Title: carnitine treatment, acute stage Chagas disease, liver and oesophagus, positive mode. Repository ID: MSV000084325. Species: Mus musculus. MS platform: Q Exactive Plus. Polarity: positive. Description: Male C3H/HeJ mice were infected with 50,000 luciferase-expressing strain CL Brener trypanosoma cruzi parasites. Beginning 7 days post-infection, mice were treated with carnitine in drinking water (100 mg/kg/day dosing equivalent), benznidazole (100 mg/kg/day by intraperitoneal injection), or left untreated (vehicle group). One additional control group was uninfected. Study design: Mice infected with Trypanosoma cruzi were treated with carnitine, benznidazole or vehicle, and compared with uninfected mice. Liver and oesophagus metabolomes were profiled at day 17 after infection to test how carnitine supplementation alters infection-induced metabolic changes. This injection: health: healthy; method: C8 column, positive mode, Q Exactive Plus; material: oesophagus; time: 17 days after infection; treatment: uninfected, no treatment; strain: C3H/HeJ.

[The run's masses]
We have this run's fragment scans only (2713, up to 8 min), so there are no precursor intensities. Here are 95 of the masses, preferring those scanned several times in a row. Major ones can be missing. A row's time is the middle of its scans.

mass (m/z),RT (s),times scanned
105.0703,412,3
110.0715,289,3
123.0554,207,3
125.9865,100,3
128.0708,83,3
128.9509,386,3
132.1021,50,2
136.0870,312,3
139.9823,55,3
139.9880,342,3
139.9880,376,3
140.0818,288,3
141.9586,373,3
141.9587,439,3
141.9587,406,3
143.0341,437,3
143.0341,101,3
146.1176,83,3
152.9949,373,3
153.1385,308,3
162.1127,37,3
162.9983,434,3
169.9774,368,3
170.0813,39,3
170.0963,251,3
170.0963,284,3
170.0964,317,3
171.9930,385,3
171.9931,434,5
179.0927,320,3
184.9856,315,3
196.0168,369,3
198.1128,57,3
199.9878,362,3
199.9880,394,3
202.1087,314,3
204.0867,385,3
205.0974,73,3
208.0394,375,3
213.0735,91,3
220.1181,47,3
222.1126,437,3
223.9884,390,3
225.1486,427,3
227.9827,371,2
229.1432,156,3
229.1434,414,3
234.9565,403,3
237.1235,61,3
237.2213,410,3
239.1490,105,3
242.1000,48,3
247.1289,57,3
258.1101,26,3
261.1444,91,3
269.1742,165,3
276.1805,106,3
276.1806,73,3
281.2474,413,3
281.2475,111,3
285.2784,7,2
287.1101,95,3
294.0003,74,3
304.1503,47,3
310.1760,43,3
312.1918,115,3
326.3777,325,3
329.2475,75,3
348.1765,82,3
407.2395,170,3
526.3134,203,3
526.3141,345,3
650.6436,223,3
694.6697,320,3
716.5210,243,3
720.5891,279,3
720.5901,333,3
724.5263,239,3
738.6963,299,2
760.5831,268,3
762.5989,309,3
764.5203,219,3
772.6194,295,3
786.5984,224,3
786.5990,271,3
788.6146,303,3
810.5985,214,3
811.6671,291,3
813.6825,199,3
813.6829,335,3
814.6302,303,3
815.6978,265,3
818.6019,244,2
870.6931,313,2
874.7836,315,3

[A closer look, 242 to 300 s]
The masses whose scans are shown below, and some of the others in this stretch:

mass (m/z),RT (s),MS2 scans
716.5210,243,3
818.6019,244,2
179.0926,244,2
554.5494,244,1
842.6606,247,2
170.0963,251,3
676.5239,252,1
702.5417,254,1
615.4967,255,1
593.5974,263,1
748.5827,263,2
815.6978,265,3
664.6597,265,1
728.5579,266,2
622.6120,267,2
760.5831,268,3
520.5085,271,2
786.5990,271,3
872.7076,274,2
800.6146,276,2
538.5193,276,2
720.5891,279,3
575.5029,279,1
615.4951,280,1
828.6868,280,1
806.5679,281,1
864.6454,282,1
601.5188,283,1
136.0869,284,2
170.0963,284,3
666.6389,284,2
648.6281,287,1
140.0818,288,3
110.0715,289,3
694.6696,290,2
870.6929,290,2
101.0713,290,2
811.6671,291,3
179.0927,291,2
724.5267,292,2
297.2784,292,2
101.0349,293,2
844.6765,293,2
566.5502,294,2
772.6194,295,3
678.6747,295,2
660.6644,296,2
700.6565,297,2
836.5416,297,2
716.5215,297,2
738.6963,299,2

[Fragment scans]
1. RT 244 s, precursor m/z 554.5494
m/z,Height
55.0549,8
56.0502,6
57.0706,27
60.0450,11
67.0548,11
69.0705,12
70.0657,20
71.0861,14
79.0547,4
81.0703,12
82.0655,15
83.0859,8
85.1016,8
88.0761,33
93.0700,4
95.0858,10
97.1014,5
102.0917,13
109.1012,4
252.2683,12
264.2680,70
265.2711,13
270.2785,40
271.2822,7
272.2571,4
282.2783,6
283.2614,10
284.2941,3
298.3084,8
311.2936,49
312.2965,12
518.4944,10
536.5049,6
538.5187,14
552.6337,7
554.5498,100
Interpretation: Ion formula C35H72NO3+; adduct and structure open.
Annotated peaks: 55.0549 = C4H7+; 57.0706 = C4H9+; 67.0548 = C5H7+; 69.0705 = C5H9+; 71.0861 = C5H11+; 79.0547 = C6H7+; 81.0703 = C6H9+; 83.0859 = C6H11+; 85.1016 = C6H13+; 93.0700 = C7H9+; 95.0858 = C7H11+; 97.1014 = C7H13+; 109.1012 = C8H13+; 252.2683 = C17H34N+; 264.2680 = C18H34N+; 270.2785 = C17H36NO+; 284.2941 = C18H38NO+; 311.2936 = C20H39O2+; 538.5187 = C34H68NO3+ loss of CH4; 554.5498 = precursor

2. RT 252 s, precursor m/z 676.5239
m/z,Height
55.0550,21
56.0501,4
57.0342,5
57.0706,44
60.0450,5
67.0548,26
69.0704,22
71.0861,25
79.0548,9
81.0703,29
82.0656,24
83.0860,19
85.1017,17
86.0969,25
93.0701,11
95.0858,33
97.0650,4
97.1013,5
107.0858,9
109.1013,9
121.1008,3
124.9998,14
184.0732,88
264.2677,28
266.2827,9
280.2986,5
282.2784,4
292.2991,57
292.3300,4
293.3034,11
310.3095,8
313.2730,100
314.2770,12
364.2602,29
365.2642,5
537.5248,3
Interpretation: Lipid: PC O-29:1 (C37H74NO7P, [M+H]+).
Annotated peaks: 55.0550 = C4H7+; 57.0342 = C3H5O+; 57.0706 = C4H9+; 60.0450 = C2H6NO+; 67.0548 = C5H7+; 69.0704 = C5H9+; 71.0861 = C5H11+; 79.0548 = C6H7+; 81.0703 = C6H9+; 82.0656 = C5H8N+; 83.0860 = C6H11+; 85.1017 = C6H13+; 86.0969 = C5H12N+; 93.0701 = C7H9+; 95.0858 = C7H11+; 97.0650 = C6H9O+; 97.1013 = C7H13+; 107.0858 = C8H11+; 109.1013 = C8H13+; 124.9998 = C2H6O4P+; 184.0732 = C5H15NO4P+; 292.2991 = C20H38N+; 313.2730 = C19H37O3+; 364.2602 = C18H39NO4P+

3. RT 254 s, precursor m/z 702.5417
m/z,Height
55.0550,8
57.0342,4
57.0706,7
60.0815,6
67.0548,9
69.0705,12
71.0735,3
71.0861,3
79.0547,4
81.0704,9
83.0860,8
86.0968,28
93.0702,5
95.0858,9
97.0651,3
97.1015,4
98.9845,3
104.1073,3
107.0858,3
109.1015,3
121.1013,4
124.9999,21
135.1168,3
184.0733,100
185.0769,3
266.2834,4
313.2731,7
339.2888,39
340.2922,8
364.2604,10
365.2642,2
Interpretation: Ion formula C39H77NO7P+; adduct and structure open.
Annotated peaks: 55.0550 = C4H7+; 57.0706 = C4H9+; 60.0815 = C3H10N+; 67.0548 = C5H7+; 69.0705 = C5H9+; 81.0704 = C6H9+; 83.0860 = C6H11+; 86.0968 = C5H12N+; 93.0702 = C7H9+; 95.0858 = C7H11+; 121.1013 = C9H13+; 124.9999 = C2H6O4P+; 184.0733 = C5H15NO4P+; 313.2731 = C19H37O3+; 339.2888 = C21H39O3+; 364.2604 = C18H39NO4P+

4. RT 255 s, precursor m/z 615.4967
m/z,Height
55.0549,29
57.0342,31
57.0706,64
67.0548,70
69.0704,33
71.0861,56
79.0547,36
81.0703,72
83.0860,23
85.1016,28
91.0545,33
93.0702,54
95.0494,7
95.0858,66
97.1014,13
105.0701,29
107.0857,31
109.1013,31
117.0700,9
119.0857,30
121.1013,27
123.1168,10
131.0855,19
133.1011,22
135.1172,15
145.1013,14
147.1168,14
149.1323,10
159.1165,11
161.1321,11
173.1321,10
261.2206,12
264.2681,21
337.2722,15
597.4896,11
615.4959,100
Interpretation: Level 3: related to DG 36:6, with +H2 (+2.0157 Da). That gives C39H66O5 ([M+H]+). Probably two more hydrogens (a reduced form); the site is not known. The link is tentative.
Annotated peaks: 55.0549 = C4H7+; 57.0342 = C3H5O+; 57.0706 = C4H9+; 67.0548 = C5H7+; 69.0704 = C5H9+; 71.0861 = C5H11+; 79.0547 = C6H7+; 81.0703 = C6H9+; 83.0860 = C6H11+; 85.1016 = C6H13+; 91.0545 = C7H7+; 93.0702 = C7H9+; 95.0858 = C7H11+; 97.1014 = C7H13+; 105.0701 = C8H9+; 107.0857 = C8H11+; 109.1013 = C8H13+; 117.0700 = C9H9+; 119.0857 = C9H11+; 121.1013 = C9H13+; 123.1168 = C9H15+; 131.0855 = C10H11+; 133.1011 = C10H13+; 135.1172 = C10H15+; 145.1013 = C11H13+; 147.1168 = C11H15+; 149.1323 = C11H17+; 159.1165 = C12H15+; 161.1321 = C12H17+; 173.1321 = C13H17+; 261.2206 = C18H29O+; 615.4959 = precursor

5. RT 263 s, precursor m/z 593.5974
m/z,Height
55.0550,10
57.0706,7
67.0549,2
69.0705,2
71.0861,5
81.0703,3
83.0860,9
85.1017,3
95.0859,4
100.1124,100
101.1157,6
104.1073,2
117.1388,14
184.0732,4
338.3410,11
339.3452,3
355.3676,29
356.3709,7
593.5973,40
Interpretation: [M+H]+ of C38H76N2O2; a weak lead is N-[6-(hexadecanoylamino)hexyl]hexadecanamide, CCCCCCCCCCCCCCCC(=O)NCCCCCCNC(=O)CCCCCCCCCCCCCCC or something close to it. Likely class: Fatty Acyls.
Annotated peaks: 55.0550 = C4H7+; 57.0706 = C4H9+; 71.0861 = C5H11+; 83.0860 = C6H11+; 95.0859 = C7H11+; 100.1124 = C6H14N+; 117.1388 = C6H17N2+; 338.3410 = C22H44NO+; 355.3676 = C22H47N2O+; 593.5973 = precursor

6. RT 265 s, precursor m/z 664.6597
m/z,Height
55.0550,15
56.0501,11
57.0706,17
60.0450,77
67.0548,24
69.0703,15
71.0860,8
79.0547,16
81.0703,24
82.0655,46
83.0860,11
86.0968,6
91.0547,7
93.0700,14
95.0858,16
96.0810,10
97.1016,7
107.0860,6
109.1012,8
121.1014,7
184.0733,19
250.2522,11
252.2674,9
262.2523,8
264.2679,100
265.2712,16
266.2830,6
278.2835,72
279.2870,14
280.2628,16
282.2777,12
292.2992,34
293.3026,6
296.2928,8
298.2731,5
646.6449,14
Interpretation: Fragments are those of a ceramide. Mass fits Cer 43:1;O2, C43H85NO3, as [M+H]+. Sum composition; the individual chains are not resolved.
Annotated peaks: 55.0550 = C4H7+; 56.0501 = C3H6N+; 57.0706 = C4H9+; 60.0450 = C2H6NO+; 67.0548 = C5H7+; 69.0703 = C5H9+; 71.0860 = C5H11+; 79.0547 = C6H7+; 81.0703 = C6H9+; 82.0655 = C5H8N+; 83.0860 = C6H11+; 91.0547 = C7H7+; 93.0700 = C7H9+; 95.0858 = C7H11+; 96.0810 = C6H10N+; 97.1016 = C7H13+; 107.0860 = C8H11+; 109.1012 = C8H13+; 121.1014 = C9H13+; 262.2523 = C18H32N+; 264.2679 = C18H34N+; 278.2835 = C19H36N+; 280.2628 = C18H34NO+; 292.2992 = C20H38N+

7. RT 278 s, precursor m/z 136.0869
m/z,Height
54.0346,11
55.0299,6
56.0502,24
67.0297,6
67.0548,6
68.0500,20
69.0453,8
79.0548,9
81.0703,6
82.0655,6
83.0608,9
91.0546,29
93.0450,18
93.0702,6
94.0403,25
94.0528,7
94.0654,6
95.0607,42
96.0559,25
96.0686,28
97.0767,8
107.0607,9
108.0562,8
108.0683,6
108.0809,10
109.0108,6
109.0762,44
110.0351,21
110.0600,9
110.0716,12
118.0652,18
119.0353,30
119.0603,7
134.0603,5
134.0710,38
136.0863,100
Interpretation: Ion formula C7H10N3+; adduct and structure open.
Annotated peaks: 54.0346 = C3H4N+ loss of C4H6N2; 55.0299 = C2H3N2+ loss of C5H7N; 56.0502 = C3H6N+ loss of C4H4N2; 67.0297 = C3H3N2+ loss of C4H7N; 67.0548 = C5H7+ loss of C2H3N3; 68.0500 = C4H6N+ loss of C3H4N2; 69.0453 = C3H5N2+ loss of C4H5N; 79.0548 = C6H7+ loss of CH3N3; 81.0703 = C6H9+ loss of CHN3; 82.0655 = C5H8N+ loss of C2H2N2; 83.0608 = C4H7N2+ loss of C3H3N; 93.0450 = C5H5N2+ loss of C2H5N; 94.0403 = C4H4N3+ loss of C3H6; 94.0528 = C5H6N2+•; 94.0654 = C6H8N+ loss of CH2N2; 95.0607 = C5H7N2+ loss of C2H3N; 96.0559 = C4H6N3+ loss of C3H4; 97.0767 = C5H9N2+ loss of C2HN; 107.0607 = C6H7N2+ loss of CH3N; 108.0562 = C5H6N3+ loss of C2H4; 108.0683 = C6H8N2+•; 109.0762 = C6H9N2+ loss of HCN; 110.0716 = C5H8N3+ loss of C2H2; 119.0603 = C7H7N2+ loss of NH3; 136.0863 = precursor

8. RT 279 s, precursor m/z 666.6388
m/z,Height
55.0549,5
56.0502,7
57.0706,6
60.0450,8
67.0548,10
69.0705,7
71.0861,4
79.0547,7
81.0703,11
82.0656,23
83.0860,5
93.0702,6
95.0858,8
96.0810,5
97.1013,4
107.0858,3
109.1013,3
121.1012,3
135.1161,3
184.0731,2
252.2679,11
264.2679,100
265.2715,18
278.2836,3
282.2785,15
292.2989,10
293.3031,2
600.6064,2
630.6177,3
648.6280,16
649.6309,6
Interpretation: Ion C42H84NO4+, likely [M+H]+ of C42H83NO4; structure open.
Annotated peaks: 55.0549 = C4H7+; 56.0502 = C3H6N+; 57.0706 = C4H9+; 60.0450 = C2H6NO+; 67.0548 = C5H7+; 69.0705 = C5H9+; 79.0547 = C6H7+; 81.0703 = C6H9+; 82.0656 = C5H8N+; 83.0860 = C6H11+; 93.0702 = C7H9+; 95.0858 = C7H11+; 96.0810 = C6H10N+; 252.2679 = C17H34N+; 264.2679 = C18H34N+; 282.2785 = C18H36NO+; 648.6280 = C42H82NO3+ loss of H2O

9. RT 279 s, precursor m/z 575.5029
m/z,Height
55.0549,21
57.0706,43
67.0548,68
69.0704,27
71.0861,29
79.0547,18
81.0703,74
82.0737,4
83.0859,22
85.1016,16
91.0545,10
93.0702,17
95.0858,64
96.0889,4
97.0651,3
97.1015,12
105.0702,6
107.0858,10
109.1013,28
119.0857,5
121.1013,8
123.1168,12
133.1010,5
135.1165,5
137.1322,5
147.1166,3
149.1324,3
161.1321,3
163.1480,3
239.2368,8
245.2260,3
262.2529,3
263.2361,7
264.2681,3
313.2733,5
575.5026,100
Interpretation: Ion formula C37H67O4+; adduct and structure open.
Annotated peaks: 55.0549 = C4H7+; 57.0706 = C4H9+; 67.0548 = C5H7+; 69.0704 = C5H9+; 71.0861 = C5H11+; 79.0547 = C6H7+; 81.0703 = C6H9+; 83.0859 = C6H11+; 85.1016 = C6H13+; 91.0545 = C7H7+; 93.0702 = C7H9+; 95.0858 = C7H11+; 97.1015 = C7H13+; 105.0702 = C8H9+; 107.0858 = C8H11+; 109.1013 = C8H13+; 119.0857 = C9H11+; 121.1013 = C9H13+; 123.1168 = C9H15+; 133.1010 = C10H13+; 135.1165 = C10H15+; 137.1322 = C10H17+; 239.2368 = C16H31O+; 245.2260 = C18H29+; 313.2733 = C19H37O3+; 575.5026 = precursor

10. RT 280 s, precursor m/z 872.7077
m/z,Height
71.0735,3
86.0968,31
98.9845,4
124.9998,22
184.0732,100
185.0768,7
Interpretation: Fragments are those of a phosphatidylcholine. Mass fits PC 42:1, C50H98NO8P, as [M+H]+. Only the total of carbons and double bonds is known.
Annotated peaks: 86.0968 = C5H12N+; 124.9998 = C2H6O4P+; 184.0732 = C5H15NO4P+

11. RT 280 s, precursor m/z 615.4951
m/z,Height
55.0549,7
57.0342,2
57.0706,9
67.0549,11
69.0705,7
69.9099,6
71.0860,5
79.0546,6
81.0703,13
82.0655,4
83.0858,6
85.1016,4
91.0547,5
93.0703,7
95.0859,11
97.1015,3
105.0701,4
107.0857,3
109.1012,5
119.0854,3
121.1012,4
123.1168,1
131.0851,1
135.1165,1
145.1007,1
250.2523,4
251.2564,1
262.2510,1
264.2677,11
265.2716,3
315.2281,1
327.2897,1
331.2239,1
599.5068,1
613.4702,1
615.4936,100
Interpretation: By mass alone: 135.1165 C10H15+, 131.0851 C10H11+, 123.1168 C9H15+, 121.1012 C9H13+, 119.0854 C9H11+, 109.1012 C8H13+, 107.0857 C8H11+, 105.0701 C8H9+, 97.1015 C7H13+, 95.0859 C7H11+, 93.0703 C7H9+, 91.0547 C7H7+, 85.1016 C6H13+, 83.0858 C6H11+, 82.0655 C5H8N+, 81.0703 C6H9+, 79.0546 C6H7+, 71.0860 C5H11+, 69.0705 C5H9+, 67.0549 C5H7+, 57.0706 C4H9+, 57.0342 C3H5O+, 55.0549 C4H7+. Possible markers: 91.0547 (benzyl or tropylium).

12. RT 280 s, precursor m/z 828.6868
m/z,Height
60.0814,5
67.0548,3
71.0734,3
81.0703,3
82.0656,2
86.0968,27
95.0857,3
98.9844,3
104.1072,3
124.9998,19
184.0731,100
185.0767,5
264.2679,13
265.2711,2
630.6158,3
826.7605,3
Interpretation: Level 3: PC O-40:2 | C48H94NO7P | [M+H]+.
Annotated peaks: 60.0814 = C3H10N+; 86.0968 = C5H12N+; 124.9998 = C2H6O4P+; 184.0731 = C5H15NO4P+; 264.2679 = C18H34N+

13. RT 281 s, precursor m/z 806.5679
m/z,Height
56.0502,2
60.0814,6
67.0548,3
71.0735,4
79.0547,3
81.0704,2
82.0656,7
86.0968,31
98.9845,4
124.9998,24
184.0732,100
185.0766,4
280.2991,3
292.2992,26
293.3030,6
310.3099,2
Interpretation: PC 38:6, C46H80NO8P, [M+H]+; phosphatidylcholine by its class-specific fragments.
Annotated peaks: 60.0814 = C3H10N+; 82.0656 = C5H8N+; 86.0968 = C5H12N+; 124.9998 = C2H6O4P+; 184.0732 = C5H15NO4P+; 292.2992 = C20H38N+

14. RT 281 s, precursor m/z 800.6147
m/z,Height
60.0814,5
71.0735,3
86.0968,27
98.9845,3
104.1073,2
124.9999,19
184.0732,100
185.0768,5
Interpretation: Ion formula C45H87NO8P+; adduct and structure open. Likely class: Glycerophospholipids.
Annotated peaks: 60.0814 = C3H10N+; 86.0968 = C5H12N+; 124.9999 = C2H6O4P+; 184.0732 = C5H15NO4P+

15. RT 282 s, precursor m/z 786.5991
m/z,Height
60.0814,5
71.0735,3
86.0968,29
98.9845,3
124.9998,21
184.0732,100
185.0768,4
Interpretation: phosphatidylcholine; PC 36:2; C44H84NO8P; [M+H]+.
Annotated peaks: 60.0814 = C3H10N+; 86.0968 = C5H12N+; 124.9998 = C2H6O4P+; 184.0732 = C5H15NO4P+

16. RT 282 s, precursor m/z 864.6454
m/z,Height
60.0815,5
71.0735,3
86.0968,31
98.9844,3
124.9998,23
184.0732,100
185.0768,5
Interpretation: phosphatidylcholine; PC 42:5; C50H90NO8P; [M+H]+. Sum composition; the individual chains are not resolved.
Annotated peaks: 60.0815 = C3H10N+; 86.0968 = C5H12N+; 124.9998 = C2H6O4P+; 184.0732 = C5H15NO4P+

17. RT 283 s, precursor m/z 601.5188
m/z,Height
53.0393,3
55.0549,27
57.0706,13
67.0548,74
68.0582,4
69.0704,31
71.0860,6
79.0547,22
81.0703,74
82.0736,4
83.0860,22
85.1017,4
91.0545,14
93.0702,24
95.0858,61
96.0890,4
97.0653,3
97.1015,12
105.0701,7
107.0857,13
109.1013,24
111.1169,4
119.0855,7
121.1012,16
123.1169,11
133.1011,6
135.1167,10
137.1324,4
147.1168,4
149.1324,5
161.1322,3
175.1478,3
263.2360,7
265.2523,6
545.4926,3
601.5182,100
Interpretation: Ion formula C39H69O4+; adduct and structure open.
Annotated peaks: 55.0549 = C4H7+; 57.0706 = C4H9+; 67.0548 = C5H7+; 69.0704 = C5H9+; 71.0860 = C5H11+; 79.0547 = C6H7+; 81.0703 = C6H9+; 83.0860 = C6H11+; 85.1017 = C6H13+; 91.0545 = C7H7+; 93.0702 = C7H9+; 95.0858 = C7H11+; 97.0653 = C6H9O+; 97.1015 = C7H13+; 105.0701 = C8H9+; 107.0857 = C8H11+; 109.1013 = C8H13+; 111.1169 = C8H15+; 119.0855 = C9H11+; 121.1012 = C9H13+; 123.1169 = C9H15+; 133.1011 = C10H13+; 135.1167 = C10H15+; 137.1324 = C10H17+; 147.1168 = C11H15+; 149.1324 = C11H17+; 161.1322 = C12H17+; 265.2523 = C18H33O+; 545.4926 = C36H65O3+ loss of C3H4O; 601.5182 = precursor

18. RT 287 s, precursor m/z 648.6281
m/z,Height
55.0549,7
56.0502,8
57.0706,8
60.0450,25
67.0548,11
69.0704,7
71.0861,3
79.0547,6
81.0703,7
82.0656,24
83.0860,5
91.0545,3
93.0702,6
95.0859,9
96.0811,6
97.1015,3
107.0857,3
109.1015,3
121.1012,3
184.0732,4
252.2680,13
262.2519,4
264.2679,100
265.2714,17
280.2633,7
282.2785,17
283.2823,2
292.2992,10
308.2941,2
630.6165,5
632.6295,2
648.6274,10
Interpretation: Appears at about the same time as scan 8, and together they fit one molecule, C42H83NO4, as [M+H]+ there and [M+H-H2O]+ here. Going by this scan only: ceramide; Cer 18:1;O2/24:1; C42H81NO3; [M+H]+.
Annotated peaks: 55.0549 = C4H7+; 56.0502 = C3H6N+; 57.0706 = C4H9+; 60.0450 = C2H6NO+; 67.0548 = C5H7+; 69.0704 = C5H9+; 79.0547 = C6H7+; 81.0703 = C6H9+; 82.0656 = C5H8N+; 83.0860 = C6H11+; 93.0702 = C7H9+; 95.0859 = C7H11+; 96.0811 = C6H10N+; 252.2680 = C17H34N+; 264.2679 = C18H34N+; 280.2633 = C18H34NO+; 282.2785 = C18H36NO+; 292.2992 = C20H38N+; 648.6274 = precursor

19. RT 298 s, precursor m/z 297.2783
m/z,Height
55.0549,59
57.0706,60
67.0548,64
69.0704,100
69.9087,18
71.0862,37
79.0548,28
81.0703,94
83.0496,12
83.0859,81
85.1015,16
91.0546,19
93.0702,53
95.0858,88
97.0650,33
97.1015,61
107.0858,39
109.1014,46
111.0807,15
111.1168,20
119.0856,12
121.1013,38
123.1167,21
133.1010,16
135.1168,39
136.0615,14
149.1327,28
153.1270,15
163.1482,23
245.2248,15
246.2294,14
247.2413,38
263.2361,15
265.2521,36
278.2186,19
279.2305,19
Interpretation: Tentatively the lipid FA 18:1 methyl ester (C19H36O2, [M+H]+).
Annotated peaks: 55.0549 = C4H7+; 57.0706 = C4H9+; 67.0548 = C5H7+; 69.0704 = C5H9+; 71.0862 = C5H11+; 79.0548 = C6H7+; 81.0703 = C6H9+; 83.0496 = C5H7O+; 83.0859 = C6H11+; 85.1015 = C6H13+; 91.0546 = C7H7+; 93.0702 = C7H9+; 95.0858 = C7H11+; 97.0650 = C6H9O+; 97.1015 = C7H13+; 107.0858 = C8H11+; 109.1014 = C8H13+; 111.0807 = C7H11O+; 111.1168 = C8H15+; 119.0856 = C9H11+; 121.1013 = C9H13+; 123.1167 = C9H15+; 133.1010 = C10H13+; 135.1168 = C10H15+; 149.1327 = C11H17+; 153.1270 = C10H17O+; 163.1482 = C12H19+; 265.2521 = C18H33O+ loss of CH4O

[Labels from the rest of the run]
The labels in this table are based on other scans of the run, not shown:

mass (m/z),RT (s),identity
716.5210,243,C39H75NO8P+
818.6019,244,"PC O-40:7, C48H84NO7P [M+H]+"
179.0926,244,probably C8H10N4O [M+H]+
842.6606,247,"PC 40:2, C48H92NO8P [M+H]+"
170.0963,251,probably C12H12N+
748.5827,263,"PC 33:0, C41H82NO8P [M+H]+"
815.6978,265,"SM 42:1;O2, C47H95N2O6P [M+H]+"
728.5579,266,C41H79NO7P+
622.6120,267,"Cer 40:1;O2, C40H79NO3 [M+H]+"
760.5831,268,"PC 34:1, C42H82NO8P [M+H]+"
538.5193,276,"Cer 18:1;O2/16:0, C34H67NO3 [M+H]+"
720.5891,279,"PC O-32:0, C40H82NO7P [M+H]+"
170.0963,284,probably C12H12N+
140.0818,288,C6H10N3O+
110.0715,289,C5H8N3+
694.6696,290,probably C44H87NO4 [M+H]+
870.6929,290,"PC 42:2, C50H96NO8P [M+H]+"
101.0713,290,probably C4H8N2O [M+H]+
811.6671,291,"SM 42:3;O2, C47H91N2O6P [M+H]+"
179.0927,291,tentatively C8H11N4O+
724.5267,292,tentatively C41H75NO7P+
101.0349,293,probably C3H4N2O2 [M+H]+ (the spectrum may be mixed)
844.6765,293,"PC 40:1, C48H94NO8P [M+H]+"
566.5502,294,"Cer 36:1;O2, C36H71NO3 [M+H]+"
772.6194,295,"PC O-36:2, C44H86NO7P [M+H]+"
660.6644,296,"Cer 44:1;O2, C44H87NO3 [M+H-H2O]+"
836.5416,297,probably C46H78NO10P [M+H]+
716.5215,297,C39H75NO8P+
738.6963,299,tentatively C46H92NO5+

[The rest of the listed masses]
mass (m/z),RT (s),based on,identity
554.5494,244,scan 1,C35H72NO3+
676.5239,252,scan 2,"PC O-29:1, C37H74NO7P [M+H]+"
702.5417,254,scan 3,C39H77NO7P+
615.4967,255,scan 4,probably C39H66O5 [M+H]+
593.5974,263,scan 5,"tentatively N-[6-(hexadecanoylamino)hexyl]hexadecanamide or an isomer, C38H76N2O2 [M+H]+, usually a lab contaminant"
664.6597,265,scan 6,"Cer 43:1;O2, C43H85NO3 [M+H]+"
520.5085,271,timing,probably [M+H-H2O]+ of the molecule that gives 538.5193 (Cer 18:1;O2/16:0)
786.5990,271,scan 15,"PC 36:2, C44H84NO8P [M+H]+"
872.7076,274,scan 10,"PC 42:1, C50H98NO8P [M+H]+"
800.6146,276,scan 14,C45H87NO8P+
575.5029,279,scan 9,C37H67O4+
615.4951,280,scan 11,unknown
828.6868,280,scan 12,"PC O-40:2, C48H94NO7P [M+H]+"
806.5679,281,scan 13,"PC 38:6, C46H80NO8P [M+H]+"
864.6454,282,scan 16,"PC 42:5, C50H90NO8P [M+H]+"
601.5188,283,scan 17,C39H69O4+
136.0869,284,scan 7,C7H10N3+
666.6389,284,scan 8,probably C42H83NO4 [M+H]+
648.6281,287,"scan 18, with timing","Cer 18:1;O2/24:1, C42H81NO3 [M+H]+, though it may just be [M+H-H2O]+ of the molecule that gives 666.6389 (C42H83NO4)"
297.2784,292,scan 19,"tentatively FA 18:1 methyl ester, C19H36O2 [M+H]+"
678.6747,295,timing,probably [M+H]+ of the molecule that gives 660.6644 (Cer 44:1;O2)
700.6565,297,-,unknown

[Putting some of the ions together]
- At 276 s, 2 masses probably come from one molecule, Cer 18:1;O2/16:0 (C34H67NO3): 538.5193 [M+H]+ and 520.5085 [M+H-H2O]+.
- At 296 s, 2 masses probably come from one molecule, Cer 44:1;O2 (C44H87NO3): 660.6644 [M+H-H2O]+ and 678.6747 [M+H]+.